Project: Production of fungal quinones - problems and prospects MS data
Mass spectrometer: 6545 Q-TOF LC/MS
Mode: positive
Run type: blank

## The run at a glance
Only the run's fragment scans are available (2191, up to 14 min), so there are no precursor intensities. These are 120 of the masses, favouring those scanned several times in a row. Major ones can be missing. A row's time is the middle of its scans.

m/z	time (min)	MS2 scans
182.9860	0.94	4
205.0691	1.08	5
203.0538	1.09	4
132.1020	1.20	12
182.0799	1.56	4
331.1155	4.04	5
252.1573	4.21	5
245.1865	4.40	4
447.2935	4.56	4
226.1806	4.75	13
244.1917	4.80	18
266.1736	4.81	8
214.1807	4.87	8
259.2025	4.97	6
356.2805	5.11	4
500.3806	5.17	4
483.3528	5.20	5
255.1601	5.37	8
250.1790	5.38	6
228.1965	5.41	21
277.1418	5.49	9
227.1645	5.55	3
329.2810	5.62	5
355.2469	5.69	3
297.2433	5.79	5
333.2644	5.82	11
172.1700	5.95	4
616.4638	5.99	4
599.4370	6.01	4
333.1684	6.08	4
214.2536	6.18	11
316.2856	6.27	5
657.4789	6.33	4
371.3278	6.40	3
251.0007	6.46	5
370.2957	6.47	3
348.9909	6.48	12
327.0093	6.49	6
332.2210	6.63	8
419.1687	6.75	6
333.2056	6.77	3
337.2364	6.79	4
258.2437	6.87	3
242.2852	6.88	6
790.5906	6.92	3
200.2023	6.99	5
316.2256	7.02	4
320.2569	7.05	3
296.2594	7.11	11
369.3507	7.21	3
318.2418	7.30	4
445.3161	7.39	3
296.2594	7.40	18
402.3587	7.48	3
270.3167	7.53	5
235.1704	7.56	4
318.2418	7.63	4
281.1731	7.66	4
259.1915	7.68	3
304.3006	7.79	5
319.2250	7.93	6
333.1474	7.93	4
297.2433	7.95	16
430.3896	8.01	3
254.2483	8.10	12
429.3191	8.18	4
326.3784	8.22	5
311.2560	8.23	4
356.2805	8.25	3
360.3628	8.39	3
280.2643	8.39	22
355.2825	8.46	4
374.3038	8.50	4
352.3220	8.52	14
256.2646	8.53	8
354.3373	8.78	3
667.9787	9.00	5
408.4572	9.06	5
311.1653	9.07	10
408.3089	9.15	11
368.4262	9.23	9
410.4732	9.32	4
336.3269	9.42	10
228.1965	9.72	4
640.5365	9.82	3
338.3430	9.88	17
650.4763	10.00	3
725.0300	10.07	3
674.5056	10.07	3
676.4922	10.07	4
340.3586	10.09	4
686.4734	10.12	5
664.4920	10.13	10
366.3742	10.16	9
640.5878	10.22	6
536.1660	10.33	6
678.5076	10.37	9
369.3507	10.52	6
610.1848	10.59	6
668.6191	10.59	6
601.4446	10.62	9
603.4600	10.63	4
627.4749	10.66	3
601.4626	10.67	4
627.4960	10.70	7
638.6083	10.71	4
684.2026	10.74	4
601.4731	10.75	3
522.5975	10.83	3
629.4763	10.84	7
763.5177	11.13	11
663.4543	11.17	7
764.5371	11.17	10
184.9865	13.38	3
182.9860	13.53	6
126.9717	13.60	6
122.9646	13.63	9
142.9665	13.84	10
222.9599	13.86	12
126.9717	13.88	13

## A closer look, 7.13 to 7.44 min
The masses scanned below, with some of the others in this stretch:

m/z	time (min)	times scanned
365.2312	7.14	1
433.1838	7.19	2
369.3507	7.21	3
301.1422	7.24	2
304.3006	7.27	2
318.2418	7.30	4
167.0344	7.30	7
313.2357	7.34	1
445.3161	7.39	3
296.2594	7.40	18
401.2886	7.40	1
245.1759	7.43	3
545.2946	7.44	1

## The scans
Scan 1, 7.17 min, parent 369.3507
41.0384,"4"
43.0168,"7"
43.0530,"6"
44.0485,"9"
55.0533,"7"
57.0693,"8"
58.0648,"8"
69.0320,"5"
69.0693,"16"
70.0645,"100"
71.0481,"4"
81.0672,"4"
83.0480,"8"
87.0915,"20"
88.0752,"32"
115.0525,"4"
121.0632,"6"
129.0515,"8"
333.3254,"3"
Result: Composition C22H45N2O2+; not identified further. A better scan would help confirm this. (p = 0.94).
Peak assignments:
  88.0752 = C4H10NO+
  87.0915 = C4H11N2+
  83.0480 = C5H7O+
  70.0645 = C4H8N+
  69.0693 = C5H9+
  58.0648 = C3H8N+
  57.0693 = C4H9+
  55.0533 = C4H7+
  44.0485 = C2H6N+
  43.0168 = C2H3O+

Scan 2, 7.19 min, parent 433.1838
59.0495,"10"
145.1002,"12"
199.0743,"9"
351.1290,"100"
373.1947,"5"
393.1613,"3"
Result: Tentative formulas, best first: C18H29N2O10+ 0.62. Assuming C18H29N2O10+: fragment formulas: 351.1290 C14H23O10+, 199.0743 C13H11O2+, 145.1002 C11H13+, 59.0495 C3H7O+. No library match.

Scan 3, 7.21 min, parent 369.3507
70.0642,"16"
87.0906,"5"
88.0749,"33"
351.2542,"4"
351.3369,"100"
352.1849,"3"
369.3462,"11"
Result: Composition C22H45N2O2+; not identified further. (p = 1.00).
Peak assignments:
  369.3462 = precursor
  351.3369 = C22H43N2O+ loss of H2O
  88.0749 = C4H10NO+
  87.0906 = C4H11N2+
  70.0642 = C4H8N+

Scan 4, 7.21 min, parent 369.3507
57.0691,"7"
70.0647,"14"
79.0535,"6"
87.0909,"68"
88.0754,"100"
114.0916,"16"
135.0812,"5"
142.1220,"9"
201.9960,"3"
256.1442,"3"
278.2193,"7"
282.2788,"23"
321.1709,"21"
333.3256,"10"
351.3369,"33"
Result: Composition C22H45N2O2+; not identified further. A better scan would help confirm this. (p = 0.97).
Peak assignments:
  351.3369 = C22H43N2O+ loss of H2O
  333.3256 = C22H41N2+ loss of 2 H2O
  282.2788 = C18H36NO+ loss of C4H9NO
  142.1220 = C8H16NO+
  114.0916 = C6H12NO+
  88.0754 = C4H10NO+
  87.0909 = C4H11N2+
  79.0535 = C6H7+
  70.0647 = C4H8N+
  57.0691 = C4H9+

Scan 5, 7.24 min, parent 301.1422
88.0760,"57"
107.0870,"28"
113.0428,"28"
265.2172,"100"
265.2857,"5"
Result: Composition C16H22NaO4+; not identified further. A better scan would help confirm this. Much of the strong signal is not assigned to this ion.

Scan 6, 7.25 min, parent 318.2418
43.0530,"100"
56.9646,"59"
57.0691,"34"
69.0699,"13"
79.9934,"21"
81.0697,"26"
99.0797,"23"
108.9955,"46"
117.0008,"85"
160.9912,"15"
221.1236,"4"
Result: Composition C18H33NNaO2+; not identified further. Another ion of the same compound would help confirm this. Much of the strong signal is not assigned to this ion.

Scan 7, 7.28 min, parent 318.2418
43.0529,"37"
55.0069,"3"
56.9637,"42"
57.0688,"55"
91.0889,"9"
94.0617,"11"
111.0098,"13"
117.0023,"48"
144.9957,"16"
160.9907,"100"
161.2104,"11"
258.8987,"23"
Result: Composition C18H33NNaO2+; not identified further. Another ion of the same compound would help confirm this. Much of the strong signal is not assigned to this ion.

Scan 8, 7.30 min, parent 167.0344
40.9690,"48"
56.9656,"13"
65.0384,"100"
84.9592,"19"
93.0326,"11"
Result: Likely formula C8H6O4 ([M+H]+, ion C8H7O4+). (p = 0.79).
Peak assignments:
  93.0326 = C6H5O+ loss of C2H2O3
  65.0384 = C5H5+
Chance of each structure for C8H6O4 [M+H]+:
  4,5-dihydroxy-3H-2-benzofuran-1-one, O=C1OCc2c1ccc(O)c2O: 0.06
  O=C1OCc2ccc(O)c(O)c21: 0.04
  not listed: 0.90

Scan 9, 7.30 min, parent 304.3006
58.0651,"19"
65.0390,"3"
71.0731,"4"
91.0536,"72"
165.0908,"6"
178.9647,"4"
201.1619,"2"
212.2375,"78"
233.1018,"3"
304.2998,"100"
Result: Benzododecinium, CCCCCCCCCCCC[N+](C)(C)Cc1ccccc1 or a close isomer (C21H38N, [M]+). (p = 0.94).
Peak assignments:
  304.2998 = precursor
  212.2375 = C14H30N+ loss of C7H8
  91.0536 = C7H7+
  65.0390 = C5H5+
  58.0651 = C3H8N+

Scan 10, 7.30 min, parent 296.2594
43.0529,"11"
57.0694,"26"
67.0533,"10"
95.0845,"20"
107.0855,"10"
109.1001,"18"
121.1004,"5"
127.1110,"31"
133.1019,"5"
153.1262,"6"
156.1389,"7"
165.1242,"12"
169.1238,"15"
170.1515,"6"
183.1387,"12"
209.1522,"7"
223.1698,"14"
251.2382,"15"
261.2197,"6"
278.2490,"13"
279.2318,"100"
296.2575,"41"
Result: Composition C18H34NO2+; not identified further. (p = 0.99).
Peak assignments:
  296.2575 = precursor
  279.2318 = C18H31O2+ loss of NH3
  261.2197 = C18H29O+ loss of H2O + NH3
  209.1522 = C13H21O2+ loss of C5H13N
  153.1262 = C10H17O+
  127.1110 = C8H15O+
  121.1004 = C9H13+
  109.1001 = C8H13+
  107.0855 = C8H11+
  95.0845 = C7H11+
  67.0533 = C5H7+
  57.0694 = C4H9+

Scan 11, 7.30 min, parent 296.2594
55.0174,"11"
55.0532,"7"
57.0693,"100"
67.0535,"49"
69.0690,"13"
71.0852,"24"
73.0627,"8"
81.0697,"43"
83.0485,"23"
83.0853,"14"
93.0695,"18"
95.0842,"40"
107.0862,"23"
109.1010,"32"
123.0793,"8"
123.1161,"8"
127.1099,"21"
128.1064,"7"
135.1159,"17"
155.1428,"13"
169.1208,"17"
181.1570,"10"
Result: Composition C18H34NO2+; not identified further. (p = 0.99).
Peak assignments:
  169.1208 = C10H17O2+
  155.1428 = C10H19O+
  135.1159 = C10H15+
  128.1064 = C7H14NO+
  123.1161 = C9H15+
  123.0793 = C8H11O+
  109.1010 = C8H13+
  107.0862 = C8H11+
  93.0695 = C7H9+
  83.0853 = C6H11+
  83.0485 = C5H7O+
  81.0697 = C6H9+
  71.0852 = C5H11+
  69.0690 = C5H9+
  67.0535 = C5H7+
  57.0693 = C4H9+
  55.0532 = C4H7+
  55.0174 = C3H3O+

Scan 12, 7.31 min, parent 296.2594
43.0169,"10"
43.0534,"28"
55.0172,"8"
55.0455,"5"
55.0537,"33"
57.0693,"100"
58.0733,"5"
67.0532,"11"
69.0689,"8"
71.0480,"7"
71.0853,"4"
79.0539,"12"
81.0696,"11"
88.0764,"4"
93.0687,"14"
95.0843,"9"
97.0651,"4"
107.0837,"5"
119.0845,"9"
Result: Composition C18H34NO2+; not identified further. (p = 0.99).
Peak assignments:
  119.0845 = C9H11+
  97.0651 = C6H9O+
  95.0843 = C7H11+
  93.0687 = C7H9+
  81.0696 = C6H9+
  79.0539 = C6H7+
  71.0853 = C5H11+
  71.0480 = C4H7O+
  69.0689 = C5H9+
  67.0532 = C5H7+
  57.0693 = C4H9+
  55.0537 = C4H7+
  55.0172 = C3H3O+
  43.0534 = C3H7+
  43.0169 = C2H3O+

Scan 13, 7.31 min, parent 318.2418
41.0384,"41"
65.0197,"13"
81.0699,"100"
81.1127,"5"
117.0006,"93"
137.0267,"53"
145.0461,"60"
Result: Composition C18H33NNaO2+; not identified further. Another ion of the same compound would help confirm this.

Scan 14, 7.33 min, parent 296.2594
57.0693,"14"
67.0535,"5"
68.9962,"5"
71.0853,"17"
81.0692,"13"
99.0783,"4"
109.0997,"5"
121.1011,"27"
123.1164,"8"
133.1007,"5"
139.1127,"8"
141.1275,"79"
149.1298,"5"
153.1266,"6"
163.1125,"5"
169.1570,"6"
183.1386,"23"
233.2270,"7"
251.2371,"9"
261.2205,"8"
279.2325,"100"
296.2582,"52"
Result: Composition C18H34NO2+; not identified further. A better scan would help confirm this. (p = 0.97).
Peak assignments:
  296.2582 = precursor
  261.2205 = C18H29O+ loss of H2O + NH3
  251.2371 = C17H31O+ loss of CH3NO
  153.1266 = C10H17O+
  141.1275 = C9H17O+
  133.1007 = C10H13+
  123.1164 = C9H15+
  121.1011 = C9H13+
  81.0692 = C6H9+
  71.0853 = C5H11+
  68.9962 = C3HO2+
  67.0535 = C5H7+
  57.0693 = C4H9+

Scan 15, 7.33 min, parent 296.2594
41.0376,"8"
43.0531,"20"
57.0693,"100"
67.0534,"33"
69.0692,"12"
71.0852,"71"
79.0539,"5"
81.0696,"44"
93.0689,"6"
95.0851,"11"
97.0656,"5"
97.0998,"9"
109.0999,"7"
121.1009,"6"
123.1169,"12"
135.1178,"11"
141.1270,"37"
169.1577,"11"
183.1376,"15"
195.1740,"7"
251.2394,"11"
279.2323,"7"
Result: Composition C18H34NO2+; not identified further. (p = 1.00).
Peak assignments:
  279.2323 = C18H31O2+ loss of NH3
  195.1740 = C13H23O+
  183.1376 = C11H19O2+
  169.1577 = C11H21O+
  141.1270 = C9H17O+
  123.1169 = C9H15+
  121.1009 = C9H13+
  109.0999 = C8H13+
  95.0851 = C7H11+
  93.0689 = C7H9+
  81.0696 = C6H9+
  79.0539 = C6H7+
  71.0852 = C5H11+
  69.0692 = C5H9+
  67.0534 = C5H7+
  57.0693 = C4H9+
  43.0531 = C3H7+
  41.0376 = C3H5+

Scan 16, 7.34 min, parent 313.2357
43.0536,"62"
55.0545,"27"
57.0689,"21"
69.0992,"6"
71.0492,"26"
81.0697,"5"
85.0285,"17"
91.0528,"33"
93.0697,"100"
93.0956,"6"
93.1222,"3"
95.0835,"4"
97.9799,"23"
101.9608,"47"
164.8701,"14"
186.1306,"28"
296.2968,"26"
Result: By mass alone: 93.0697 C7H9+, 85.0285 C4H5O2+, 81.0697 C6H9+, 71.0492 C4H7O+, 57.0689 C4H9+, 55.0545 C4H7+, 43.0536 C3H7+. No formula scored well. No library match.

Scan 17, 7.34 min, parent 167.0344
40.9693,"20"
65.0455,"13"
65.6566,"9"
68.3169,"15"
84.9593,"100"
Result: Best ion formula, uncertain: C8H7O4+. Much of the strong signal is not assigned to this ion.

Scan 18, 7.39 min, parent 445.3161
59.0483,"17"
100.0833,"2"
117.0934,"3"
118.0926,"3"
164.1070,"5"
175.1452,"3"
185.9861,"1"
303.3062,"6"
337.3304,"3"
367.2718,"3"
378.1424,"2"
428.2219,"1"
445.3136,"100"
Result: By mass alone: 164.1070 C10H14NO+, 59.0483 C3H7O+. No formula scored well. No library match.

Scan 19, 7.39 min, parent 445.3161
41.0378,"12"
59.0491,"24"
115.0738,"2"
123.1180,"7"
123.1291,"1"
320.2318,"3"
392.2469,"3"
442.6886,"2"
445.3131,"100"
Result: By mass alone: 59.0491 C3H7O+, 41.0378 C3H5+. No formula scored well. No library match.

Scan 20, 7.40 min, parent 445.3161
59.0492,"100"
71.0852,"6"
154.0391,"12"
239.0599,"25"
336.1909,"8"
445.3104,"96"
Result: By mass alone: 71.0852 C5H11+, 59.0492 C3H7O+. No formula scored well. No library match.

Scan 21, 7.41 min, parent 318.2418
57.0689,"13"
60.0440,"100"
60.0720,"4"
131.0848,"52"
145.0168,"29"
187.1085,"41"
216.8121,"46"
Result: Composition C18H33NNaO2+; not identified further. Another ion of the same compound would help confirm this. (p = 0.95).
Peak assignments:
  187.1085 = C11H16NaO+
  131.0848 = C10H11+
  60.0440 = C2H6NO+
  57.0689 = C4H9+

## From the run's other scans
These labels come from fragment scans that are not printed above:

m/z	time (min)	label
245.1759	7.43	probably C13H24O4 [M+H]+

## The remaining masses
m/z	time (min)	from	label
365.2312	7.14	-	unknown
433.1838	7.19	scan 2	unknown
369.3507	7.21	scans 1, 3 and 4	probably C22H45N2O2+
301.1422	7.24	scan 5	probably C16H22NaO4+ (the spectrum may be mixed)
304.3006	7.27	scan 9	Benzododecinium or an isomer, C21H38N [M]+, usually a lab contaminant
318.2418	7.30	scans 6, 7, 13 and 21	probably C18H33NNaO2+ (the spectrum may be mixed)
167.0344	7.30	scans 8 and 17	probably C8H6O4 [M+H]+
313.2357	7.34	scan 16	unknown
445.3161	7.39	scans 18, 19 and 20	unknown
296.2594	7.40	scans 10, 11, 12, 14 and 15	C18H34NO2+
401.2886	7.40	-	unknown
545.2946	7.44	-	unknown